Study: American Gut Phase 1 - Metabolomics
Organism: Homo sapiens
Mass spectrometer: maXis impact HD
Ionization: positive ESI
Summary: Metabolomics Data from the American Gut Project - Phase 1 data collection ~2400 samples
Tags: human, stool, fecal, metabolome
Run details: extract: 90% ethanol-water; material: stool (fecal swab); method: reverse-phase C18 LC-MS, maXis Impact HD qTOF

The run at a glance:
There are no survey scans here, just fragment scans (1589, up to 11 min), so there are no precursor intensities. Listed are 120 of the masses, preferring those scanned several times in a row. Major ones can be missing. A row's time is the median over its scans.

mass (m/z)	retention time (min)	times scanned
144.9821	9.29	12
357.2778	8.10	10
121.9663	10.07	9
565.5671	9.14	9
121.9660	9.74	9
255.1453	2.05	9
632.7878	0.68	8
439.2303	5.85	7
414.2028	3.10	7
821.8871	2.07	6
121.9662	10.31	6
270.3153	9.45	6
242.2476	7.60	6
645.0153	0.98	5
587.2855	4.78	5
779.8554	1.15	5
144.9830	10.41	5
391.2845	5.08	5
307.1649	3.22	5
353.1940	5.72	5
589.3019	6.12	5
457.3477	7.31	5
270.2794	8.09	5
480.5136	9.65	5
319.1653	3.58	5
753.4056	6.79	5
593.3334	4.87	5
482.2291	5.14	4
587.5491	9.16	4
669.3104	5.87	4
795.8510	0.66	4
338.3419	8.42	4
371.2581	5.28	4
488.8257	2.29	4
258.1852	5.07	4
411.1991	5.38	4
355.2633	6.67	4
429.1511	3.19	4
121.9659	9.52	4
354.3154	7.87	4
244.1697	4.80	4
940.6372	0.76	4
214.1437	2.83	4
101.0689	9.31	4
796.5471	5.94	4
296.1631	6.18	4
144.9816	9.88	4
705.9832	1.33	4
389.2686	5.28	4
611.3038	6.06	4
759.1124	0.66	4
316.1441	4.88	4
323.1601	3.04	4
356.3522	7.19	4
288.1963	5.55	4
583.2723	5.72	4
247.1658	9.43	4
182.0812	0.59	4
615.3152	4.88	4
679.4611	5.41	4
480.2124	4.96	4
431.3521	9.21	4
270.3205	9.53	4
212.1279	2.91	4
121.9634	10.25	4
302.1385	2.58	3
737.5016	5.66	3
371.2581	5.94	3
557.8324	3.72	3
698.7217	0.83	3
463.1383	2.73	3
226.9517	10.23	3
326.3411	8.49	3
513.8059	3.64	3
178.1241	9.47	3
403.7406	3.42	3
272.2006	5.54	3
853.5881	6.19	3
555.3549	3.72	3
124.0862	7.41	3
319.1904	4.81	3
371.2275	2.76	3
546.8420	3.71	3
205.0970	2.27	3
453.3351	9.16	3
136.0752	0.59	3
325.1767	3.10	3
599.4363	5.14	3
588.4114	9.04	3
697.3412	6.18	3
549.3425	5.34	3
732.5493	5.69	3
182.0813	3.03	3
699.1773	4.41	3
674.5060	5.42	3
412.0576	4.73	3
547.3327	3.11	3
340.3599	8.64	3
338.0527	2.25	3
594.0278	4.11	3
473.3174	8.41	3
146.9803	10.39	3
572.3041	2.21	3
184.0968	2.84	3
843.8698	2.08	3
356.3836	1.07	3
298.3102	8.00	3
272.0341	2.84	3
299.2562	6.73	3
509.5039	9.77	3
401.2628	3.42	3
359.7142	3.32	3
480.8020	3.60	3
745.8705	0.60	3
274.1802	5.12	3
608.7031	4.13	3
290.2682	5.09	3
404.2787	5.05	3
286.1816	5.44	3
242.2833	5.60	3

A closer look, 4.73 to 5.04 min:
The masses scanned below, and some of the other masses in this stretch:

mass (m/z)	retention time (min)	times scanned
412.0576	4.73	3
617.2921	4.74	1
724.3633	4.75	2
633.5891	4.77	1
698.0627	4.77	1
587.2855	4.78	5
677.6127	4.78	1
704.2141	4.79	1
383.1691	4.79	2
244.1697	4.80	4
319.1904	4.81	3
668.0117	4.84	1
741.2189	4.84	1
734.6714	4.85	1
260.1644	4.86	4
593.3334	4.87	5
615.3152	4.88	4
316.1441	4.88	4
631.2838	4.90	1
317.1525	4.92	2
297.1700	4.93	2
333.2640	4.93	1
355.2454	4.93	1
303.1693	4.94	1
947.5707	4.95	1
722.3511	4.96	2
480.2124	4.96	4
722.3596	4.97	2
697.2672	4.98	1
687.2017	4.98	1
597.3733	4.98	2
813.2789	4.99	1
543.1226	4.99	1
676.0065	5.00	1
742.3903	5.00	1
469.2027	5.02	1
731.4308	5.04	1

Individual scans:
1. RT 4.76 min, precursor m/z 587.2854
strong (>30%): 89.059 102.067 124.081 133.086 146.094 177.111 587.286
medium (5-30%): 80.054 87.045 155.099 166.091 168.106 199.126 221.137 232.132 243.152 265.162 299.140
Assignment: Best ion formula, uncertain: C33H39N4O6+. A better scan would help confirm this. Estimated probability 0.76.
Annotated peaks:
- 587.286: precursor
- 299.140: C17H19N2O3+
- 232.132: C14H18NO2+
Ranked candidates for C33H38N4O6 [M+H]+:
- CC=C1C(=Cc2[nH]c(C=c3[nH]c(=CC4=NC(=O)C(CC)=C4C)c(C)c3CCC(=O)O)c(CCC(=O)O)c2C)N=C(O)C1C, p=0.15
- C=Cc1c(CC2=NC(=O)C(CCC(=O)O)=C2C)[nH]c(Cc2[nH]c(CC3=NC(=O)C(CCC(=O)O)=C3C)c(C)c2CC)c1C, p=0.03
- none of these, p=0.82

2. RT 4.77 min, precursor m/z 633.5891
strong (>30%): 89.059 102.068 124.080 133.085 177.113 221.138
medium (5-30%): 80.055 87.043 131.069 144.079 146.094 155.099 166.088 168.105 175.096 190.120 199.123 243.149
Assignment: Small ions: 89.059 C4H9O2+, 87.043 C4H7O2+. Commonly read as 89.059 (polyethylene glycol unit), though other structures fit.

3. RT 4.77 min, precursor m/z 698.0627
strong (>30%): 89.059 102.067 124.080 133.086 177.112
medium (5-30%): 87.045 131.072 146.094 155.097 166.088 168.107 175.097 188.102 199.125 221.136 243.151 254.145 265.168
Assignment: Small ions: 89.059 C4H9O2+. Commonly read as 89.059 (polyethylene glycol unit), though other structures fit.

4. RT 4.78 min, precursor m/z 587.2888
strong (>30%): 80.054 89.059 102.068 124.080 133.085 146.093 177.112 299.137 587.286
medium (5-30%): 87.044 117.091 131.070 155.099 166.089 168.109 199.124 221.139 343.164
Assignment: Best ion formula, uncertain: C33H39N4O6+. A better scan would help confirm this. Estimated probability 0.76.
Annotated peaks:
- 587.286: precursor
- 343.164: C19H23N2O4+
- 299.137: C17H19N2O3+
- 199.124: C13H15N2+
- 146.093: C5H12N3O2+
- 131.070: C6H11O3+
- 117.091: C6H13O2+
- 87.044: C4H7O2+
Ranked candidates for C33H38N4O6 [M+H]+:
- CC=C1C(=Cc2[nH]c(C=c3[nH]c(=CC4=NC(=O)C(CC)=C4C)c(C)c3CCC(=O)O)c(CCC(=O)O)c2C)N=C(O)C1C, p=0.10
- C=Cc1c(CC2=NC(=O)C(CCC(=O)O)=C2C)[nH]c(Cc2[nH]c(CC3=NC(=O)C(CCC(=O)O)=C3C)c(C)c2CC)c1C, p=0.03
- C=CC1=C(C)C(=Cc2[nH]c(Cc3[nH]c(C=C4NC(=O)C(C=C)=C4C)c(C)c3CCC(O)O)c(CCC(=O)O)c2C)NC1=O, p=0.03
- none of these, p=0.84

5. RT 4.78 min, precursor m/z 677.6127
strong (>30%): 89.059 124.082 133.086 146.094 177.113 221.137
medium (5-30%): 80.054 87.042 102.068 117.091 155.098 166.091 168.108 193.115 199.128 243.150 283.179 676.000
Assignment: Small ions: 89.059 C4H9O2+. Commonly read as 89.059 (polyethylene glycol unit), though other structures fit.

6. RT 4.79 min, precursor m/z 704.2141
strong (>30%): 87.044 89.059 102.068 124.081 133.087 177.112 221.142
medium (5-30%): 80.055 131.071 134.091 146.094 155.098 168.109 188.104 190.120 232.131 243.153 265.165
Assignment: Small ions: 89.059 C4H9O2+, 87.044 C4H7O2+. Commonly read as 89.059 (polyethylene glycol unit), though other structures fit.

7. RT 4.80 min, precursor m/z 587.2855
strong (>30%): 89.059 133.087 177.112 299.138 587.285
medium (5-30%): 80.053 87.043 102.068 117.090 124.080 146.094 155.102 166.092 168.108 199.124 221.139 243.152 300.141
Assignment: Best ion formula, uncertain: C33H39N4O6+. Estimated probability 0.81. Class: Tetrapyrroles and derivatives. A better scan would help confirm this.
Annotated peaks:
- 587.285: precursor
- 299.138: C17H19N2O3+
Ranked candidates for C33H38N4O6 [M+H]+:
- CC=C1C(=Cc2[nH]c(C=c3[nH]c(=CC4=NC(=O)C(CC)=C4C)c(C)c3CCC(=O)O)c(CCC(=O)O)c2C)N=C(O)C1C, p=0.15
- C=Cc1c(CC2=NC(=O)C(CCC(=O)O)=C2C)[nH]c(Cc2[nH]c(CC3=NC(=O)C(CCC(=O)O)=C3C)c(C)c2CC)c1C, p=0.03
- none of these, p=0.82

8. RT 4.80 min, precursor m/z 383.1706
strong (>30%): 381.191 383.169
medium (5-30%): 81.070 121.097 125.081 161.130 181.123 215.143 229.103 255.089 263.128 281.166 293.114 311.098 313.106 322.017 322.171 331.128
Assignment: Small ions: 125.081 C5H9N4+, 81.070 C6H9+.

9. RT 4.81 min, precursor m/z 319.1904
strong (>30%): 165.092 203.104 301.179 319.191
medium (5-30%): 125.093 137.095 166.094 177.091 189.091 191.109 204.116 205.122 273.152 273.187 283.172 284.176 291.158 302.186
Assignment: Composition C19H27O4+; not identified further. A better scan would help confirm this.

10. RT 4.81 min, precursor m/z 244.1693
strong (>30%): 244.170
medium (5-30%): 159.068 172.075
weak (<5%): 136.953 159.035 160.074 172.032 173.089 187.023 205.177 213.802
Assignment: Ion C16H22NO+, likely [M+H]+ of C16H21NO; structure open. A better scan would help confirm this. Estimated probability 0.78.
Annotated peaks:
- 244.170: precursor
- 172.075: C11H10NO+
- 159.068: C10H9NO+•

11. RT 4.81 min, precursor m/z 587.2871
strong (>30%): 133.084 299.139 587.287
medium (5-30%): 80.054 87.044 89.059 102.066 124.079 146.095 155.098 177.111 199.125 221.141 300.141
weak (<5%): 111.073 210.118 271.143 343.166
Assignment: Ion C33H39N4O6+, likely [M+H]+ of C33H38N4O6; structure open. Estimated probability 0.78. Class: Tetrapyrroles and derivatives.
Annotated peaks:
- 587.287: precursor
- 343.166: C19H23N2O4+
- 299.139: C17H19N2O3+
- 271.143: C16H19N2O2+
- 146.095: C10H12N+
- 102.066: C3H8N3O+
- 87.044: C4H7O2+

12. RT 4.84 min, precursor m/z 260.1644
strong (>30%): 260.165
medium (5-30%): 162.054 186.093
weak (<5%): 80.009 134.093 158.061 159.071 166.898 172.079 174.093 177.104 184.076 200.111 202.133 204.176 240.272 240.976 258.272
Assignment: Best ion formula, uncertain: C16H22NO2+.

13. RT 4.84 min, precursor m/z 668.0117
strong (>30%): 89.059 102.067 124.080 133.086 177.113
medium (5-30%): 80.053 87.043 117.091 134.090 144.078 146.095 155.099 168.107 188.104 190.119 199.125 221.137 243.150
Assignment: Small ions: 89.059 C4H9O2+, 87.043 C4H7O2+. Commonly read as 89.059 (polyethylene glycol unit), though other structures fit.

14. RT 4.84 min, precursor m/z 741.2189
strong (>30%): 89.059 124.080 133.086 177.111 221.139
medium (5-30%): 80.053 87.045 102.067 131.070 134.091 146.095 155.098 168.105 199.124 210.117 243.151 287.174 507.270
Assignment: Small ions: 146.095 C10H12N+, 131.070 C6H11O3+, 89.059 C4H9O2+, 87.045 C4H7O2+. Commonly read as 89.059 (polyethylene glycol unit), though other structures fit.

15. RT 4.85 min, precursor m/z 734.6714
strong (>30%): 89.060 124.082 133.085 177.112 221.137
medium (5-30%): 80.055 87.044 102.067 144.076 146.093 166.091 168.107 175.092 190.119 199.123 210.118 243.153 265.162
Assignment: Small ions: 144.076 C5H10N3O2+, 89.060 C4H9O2+, 87.044 C4H7O2+. Commonly read as 89.060 (polyethylene glycol unit), though other structures fit.

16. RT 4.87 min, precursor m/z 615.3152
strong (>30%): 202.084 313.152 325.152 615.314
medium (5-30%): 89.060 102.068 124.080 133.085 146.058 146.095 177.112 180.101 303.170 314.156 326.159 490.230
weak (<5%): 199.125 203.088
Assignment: [M+Na]+ of C33H44N4O6; best candidate, uncertain: Urobilinogen, CCC1=C(C)C(Cc2[nH]c(Cc3[nH]c(CC4NC(=O)C(C)=C4CC)c(C)c3CCC(=O)O)c(CCC(=O)O)c2C)NC1=O. Estimated probability 0.52. Class: Tetrapyrroles and derivatives.
Annotated peaks:
- 615.314: precursor
- 326.159: C16H24NO6+
- 202.084: C10H13NNaO2+
- 180.101: C10H14NO2+
- 146.095: C8H13NNa+
Ranked candidates for C33H44N4O6 [M+Na]+:
- Urobilinogen, CCC1=C(C)C(Cc2[nH]c(Cc3[nH]c(CC4NC(=O)C(C)=C4CC)c(C)c3CCC(=O)O)c(CCC(=O)O)c2C)NC1=O, p=0.52
- CCC1=C(C)C(Cc2[nH]c(Cc3[nH]c(CC4NC(=O)C(CC)=C4C)c(C)c3CCC(=O)O)c(CCC(=O)O)c2C)NC1=O, p=0.10
- none of these, p=0.38

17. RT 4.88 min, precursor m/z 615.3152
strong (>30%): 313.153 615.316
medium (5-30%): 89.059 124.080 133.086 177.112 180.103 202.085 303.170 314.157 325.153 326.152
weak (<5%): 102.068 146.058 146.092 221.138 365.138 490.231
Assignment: [M+Na]+ of C33H44N4O6; best candidate, uncertain: Urobilinogen, CCC1=C(C)C(Cc2[nH]c(Cc3[nH]c(CC4NC(=O)C(C)=C4CC)c(C)c3CCC(=O)O)c(CCC(=O)O)c2C)NC1=O. Estimated probability 0.52. Class: Tetrapyrroles and derivatives.
Annotated peaks:
- 615.316: precursor
- 202.085: C12H12NO2+
- 180.103: C10H14NO2+
- 146.092: C5H12N3O2+
- 146.058: C7H9NNaO+
Ranked candidates for C33H44N4O6 [M+Na]+:
- Urobilinogen, CCC1=C(C)C(Cc2[nH]c(Cc3[nH]c(CC4NC(=O)C(C)=C4CC)c(C)c3CCC(=O)O)c(CCC(=O)O)c2C)NC1=O, p=0.52
- CCC1=C(C)C(Cc2[nH]c(Cc3[nH]c(CC4NC(=O)C(CC)=C4C)c(C)c3CCC(=O)O)c(CCC(=O)O)c2C)NC1=O, p=0.16
- none of these, p=0.32

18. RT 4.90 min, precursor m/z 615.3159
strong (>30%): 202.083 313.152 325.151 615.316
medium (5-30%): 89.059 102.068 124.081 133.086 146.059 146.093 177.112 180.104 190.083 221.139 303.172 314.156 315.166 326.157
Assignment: [M+Na]+ of C33H44N4O6; best candidate, uncertain: Urobilinogen, CCC1=C(C)C(Cc2[nH]c(Cc3[nH]c(CC4NC(=O)C(C)=C4CC)c(C)c3CCC(=O)O)c(CCC(=O)O)c2C)NC1=O. Estimated probability 0.52. Class: Tetrapyrroles and derivatives.
Annotated peaks:
- 615.316: precursor
- 303.172: C20H24NaO+
- 202.083: C10H13NNaO2+
- 146.093: C8H13NNa+
- 146.059: C9H8NO+
Ranked candidates for C33H44N4O6 [M+Na]+:
- Urobilinogen, CCC1=C(C)C(Cc2[nH]c(Cc3[nH]c(CC4NC(=O)C(C)=C4CC)c(C)c3CCC(=O)O)c(CCC(=O)O)c2C)NC1=O, p=0.52
- CCC1=C(C)C(Cc2[nH]c(Cc3[nH]c(CC4NC(=O)C(CC)=C4C)c(C)c3CCC(=O)O)c(CCC(=O)O)c2C)NC1=O, p=0.10
- none of these, p=0.38

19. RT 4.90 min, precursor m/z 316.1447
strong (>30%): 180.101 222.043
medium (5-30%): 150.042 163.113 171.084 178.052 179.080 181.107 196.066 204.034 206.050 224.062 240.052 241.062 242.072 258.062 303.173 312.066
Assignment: Reads as calcium adduct ion (CaC13H26NO5+). Estimated probability 0.51.

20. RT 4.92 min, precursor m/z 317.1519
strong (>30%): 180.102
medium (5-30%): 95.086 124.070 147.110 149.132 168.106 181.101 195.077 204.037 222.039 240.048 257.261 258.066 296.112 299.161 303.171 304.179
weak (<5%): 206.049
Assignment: Small ions: 149.132 C11H17+, 95.086 C7H11+.

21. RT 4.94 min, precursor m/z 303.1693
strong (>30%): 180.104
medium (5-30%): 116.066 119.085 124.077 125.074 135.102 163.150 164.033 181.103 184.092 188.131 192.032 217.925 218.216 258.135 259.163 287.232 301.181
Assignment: Best ion formula, uncertain: C17H23N2O3+. May be an in-source fragment.

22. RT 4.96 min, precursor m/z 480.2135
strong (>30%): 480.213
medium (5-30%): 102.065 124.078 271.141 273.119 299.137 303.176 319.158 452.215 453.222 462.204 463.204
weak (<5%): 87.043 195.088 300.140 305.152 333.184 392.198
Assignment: Best ion formula, uncertain: C26H30N3O6+. A better scan would help confirm this. Estimated probability 0.69.
Annotated peaks:
- 480.213: precursor
- 452.215: C25H30N3O5+
- 333.184: C23H25O2+
- 319.158: C21H21NO2+•
- 303.176: C22H23O+
- 273.119: C12H19NO6+•
- 271.141: C13H21NO5+•
- 195.088: C10H13NO3+•
- 102.065: C3H8N3O+

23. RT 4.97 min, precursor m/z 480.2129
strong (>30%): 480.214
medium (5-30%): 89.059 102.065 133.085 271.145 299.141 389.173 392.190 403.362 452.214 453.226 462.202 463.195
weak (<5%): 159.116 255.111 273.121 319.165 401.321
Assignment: Best ion formula, uncertain: C26H30N3O6+. A better scan would help confirm this. Estimated probability 0.66.
Annotated peaks:
- 480.214: precursor
- 462.202: C26H28N3O5+
- 452.214: C25H30N3O5+
- 389.173: C25H25O4+
- 319.165: C17H23N2O4+
- 273.121: C12H19NO6+•
- 255.111: C15H15N2O2+
- 159.116: C12H15+

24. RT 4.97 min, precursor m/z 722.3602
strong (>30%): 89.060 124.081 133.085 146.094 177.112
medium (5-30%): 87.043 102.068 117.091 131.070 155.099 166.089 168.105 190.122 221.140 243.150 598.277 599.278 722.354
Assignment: Small ions: 89.060 C4H9O2+, 87.043 C4H7O2+. Commonly read as 89.060 (polyethylene glycol unit), though other structures fit.

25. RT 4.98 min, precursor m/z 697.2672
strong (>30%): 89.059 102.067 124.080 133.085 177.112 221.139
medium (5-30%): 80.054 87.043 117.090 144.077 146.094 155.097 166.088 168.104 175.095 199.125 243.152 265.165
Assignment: Small ions: 89.059 C4H9O2+, 87.043 C4H7O2+. Commonly read as 89.059 (polyethylene glycol unit), though other structures fit.

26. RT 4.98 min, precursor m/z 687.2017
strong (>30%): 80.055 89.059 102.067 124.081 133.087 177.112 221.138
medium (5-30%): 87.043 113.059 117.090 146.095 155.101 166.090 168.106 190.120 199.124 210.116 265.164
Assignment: Small ions: 89.059 C4H9O2+, 87.043 C4H7O2+. Commonly read as 89.059 (polyethylene glycol unit), though other structures fit.

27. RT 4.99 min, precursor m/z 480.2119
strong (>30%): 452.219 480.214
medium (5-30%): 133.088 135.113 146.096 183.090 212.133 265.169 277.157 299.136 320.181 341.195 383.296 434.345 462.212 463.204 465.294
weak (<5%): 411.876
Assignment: Best ion formula, uncertain: C26H30N3O6+. A better scan would help confirm this. Estimated probability 0.67.
Annotated peaks:
- 480.214: precursor
- 452.219: C25H30N3O5+
- 299.136: C14H21NO6+•
- 277.157: C20H21O+
- 265.169: C18H21N2+
- 183.090: C9H13NO3+•
- 146.096: C10H12N+
- 135.113: C5H15N2O2+

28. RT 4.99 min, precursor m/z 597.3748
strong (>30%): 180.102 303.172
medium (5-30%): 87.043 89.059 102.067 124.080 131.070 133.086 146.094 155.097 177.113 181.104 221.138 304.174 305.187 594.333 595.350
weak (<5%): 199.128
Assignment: Small ions: 89.059 C4H9O2+, 87.043 C4H7O2+. Commonly read as 89.059 (polyethylene glycol unit), though other structures fit.

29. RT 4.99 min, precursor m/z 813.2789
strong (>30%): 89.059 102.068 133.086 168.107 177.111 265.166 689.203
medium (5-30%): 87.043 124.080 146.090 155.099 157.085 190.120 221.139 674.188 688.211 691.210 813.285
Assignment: Small ions: 89.059 C4H9O2+, 87.043 C4H7O2+. Commonly read as 89.059 (polyethylene glycol unit), though other structures fit.

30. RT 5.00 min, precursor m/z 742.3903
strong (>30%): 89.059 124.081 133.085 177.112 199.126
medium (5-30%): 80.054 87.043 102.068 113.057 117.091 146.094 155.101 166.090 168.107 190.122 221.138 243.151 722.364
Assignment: Small ions: 117.091 C6H13O2+, 89.059 C4H9O2+, 87.043 C4H7O2+. Commonly read as 89.059 (polyethylene glycol unit), though other structures fit.

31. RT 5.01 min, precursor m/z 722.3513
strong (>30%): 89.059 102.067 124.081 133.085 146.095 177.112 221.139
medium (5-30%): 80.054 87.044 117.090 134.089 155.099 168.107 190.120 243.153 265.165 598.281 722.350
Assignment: Small ions: 89.059 C4H9O2+, 87.044 C4H7O2+. Commonly read as 89.059 (polyethylene glycol unit), though other structures fit.

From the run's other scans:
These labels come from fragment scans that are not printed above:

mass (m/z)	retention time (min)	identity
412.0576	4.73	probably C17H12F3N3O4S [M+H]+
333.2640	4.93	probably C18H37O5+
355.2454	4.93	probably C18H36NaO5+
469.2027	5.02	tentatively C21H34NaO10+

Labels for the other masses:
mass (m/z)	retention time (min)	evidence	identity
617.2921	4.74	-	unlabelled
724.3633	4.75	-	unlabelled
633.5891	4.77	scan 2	unlabelled
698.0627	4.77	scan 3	unlabelled
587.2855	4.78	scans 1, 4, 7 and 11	probably C33H38N4O6 [M+H]+
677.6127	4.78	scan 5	unlabelled
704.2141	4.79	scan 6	unlabelled
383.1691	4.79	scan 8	unlabelled
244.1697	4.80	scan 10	probably C16H21NO [M+H]+
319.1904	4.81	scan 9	probably C19H27O4+
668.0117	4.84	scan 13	unlabelled
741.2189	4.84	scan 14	unlabelled
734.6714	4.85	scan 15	unlabelled
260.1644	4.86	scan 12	tentatively C16H22NO2+
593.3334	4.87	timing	probably [M+H]+ of the molecule that gives 615.3152 (tentatively Urobilinogen)
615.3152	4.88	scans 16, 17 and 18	tentatively Urobilinogen, C33H44N4O6 [M+Na]+
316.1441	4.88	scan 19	probably a calcium adduct ion
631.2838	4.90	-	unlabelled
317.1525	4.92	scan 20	unlabelled
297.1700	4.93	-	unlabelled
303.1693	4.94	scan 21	tentatively C17H23N2O3+
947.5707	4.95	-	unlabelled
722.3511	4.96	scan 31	unlabelled
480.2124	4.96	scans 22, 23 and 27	tentatively C26H30N3O6+
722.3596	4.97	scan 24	unlabelled
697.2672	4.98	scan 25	unlabelled
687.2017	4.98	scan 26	unlabelled
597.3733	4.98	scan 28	unlabelled
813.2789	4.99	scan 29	unlabelled
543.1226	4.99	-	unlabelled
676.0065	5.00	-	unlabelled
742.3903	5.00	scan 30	unlabelled
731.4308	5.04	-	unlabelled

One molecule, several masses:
- At 4.88 min, 2 masses probably come from one molecule, tentatively Urobilinogen (C33H44N4O6): 615.3152 [M+Na]+ and 593.3334 [M+H]+.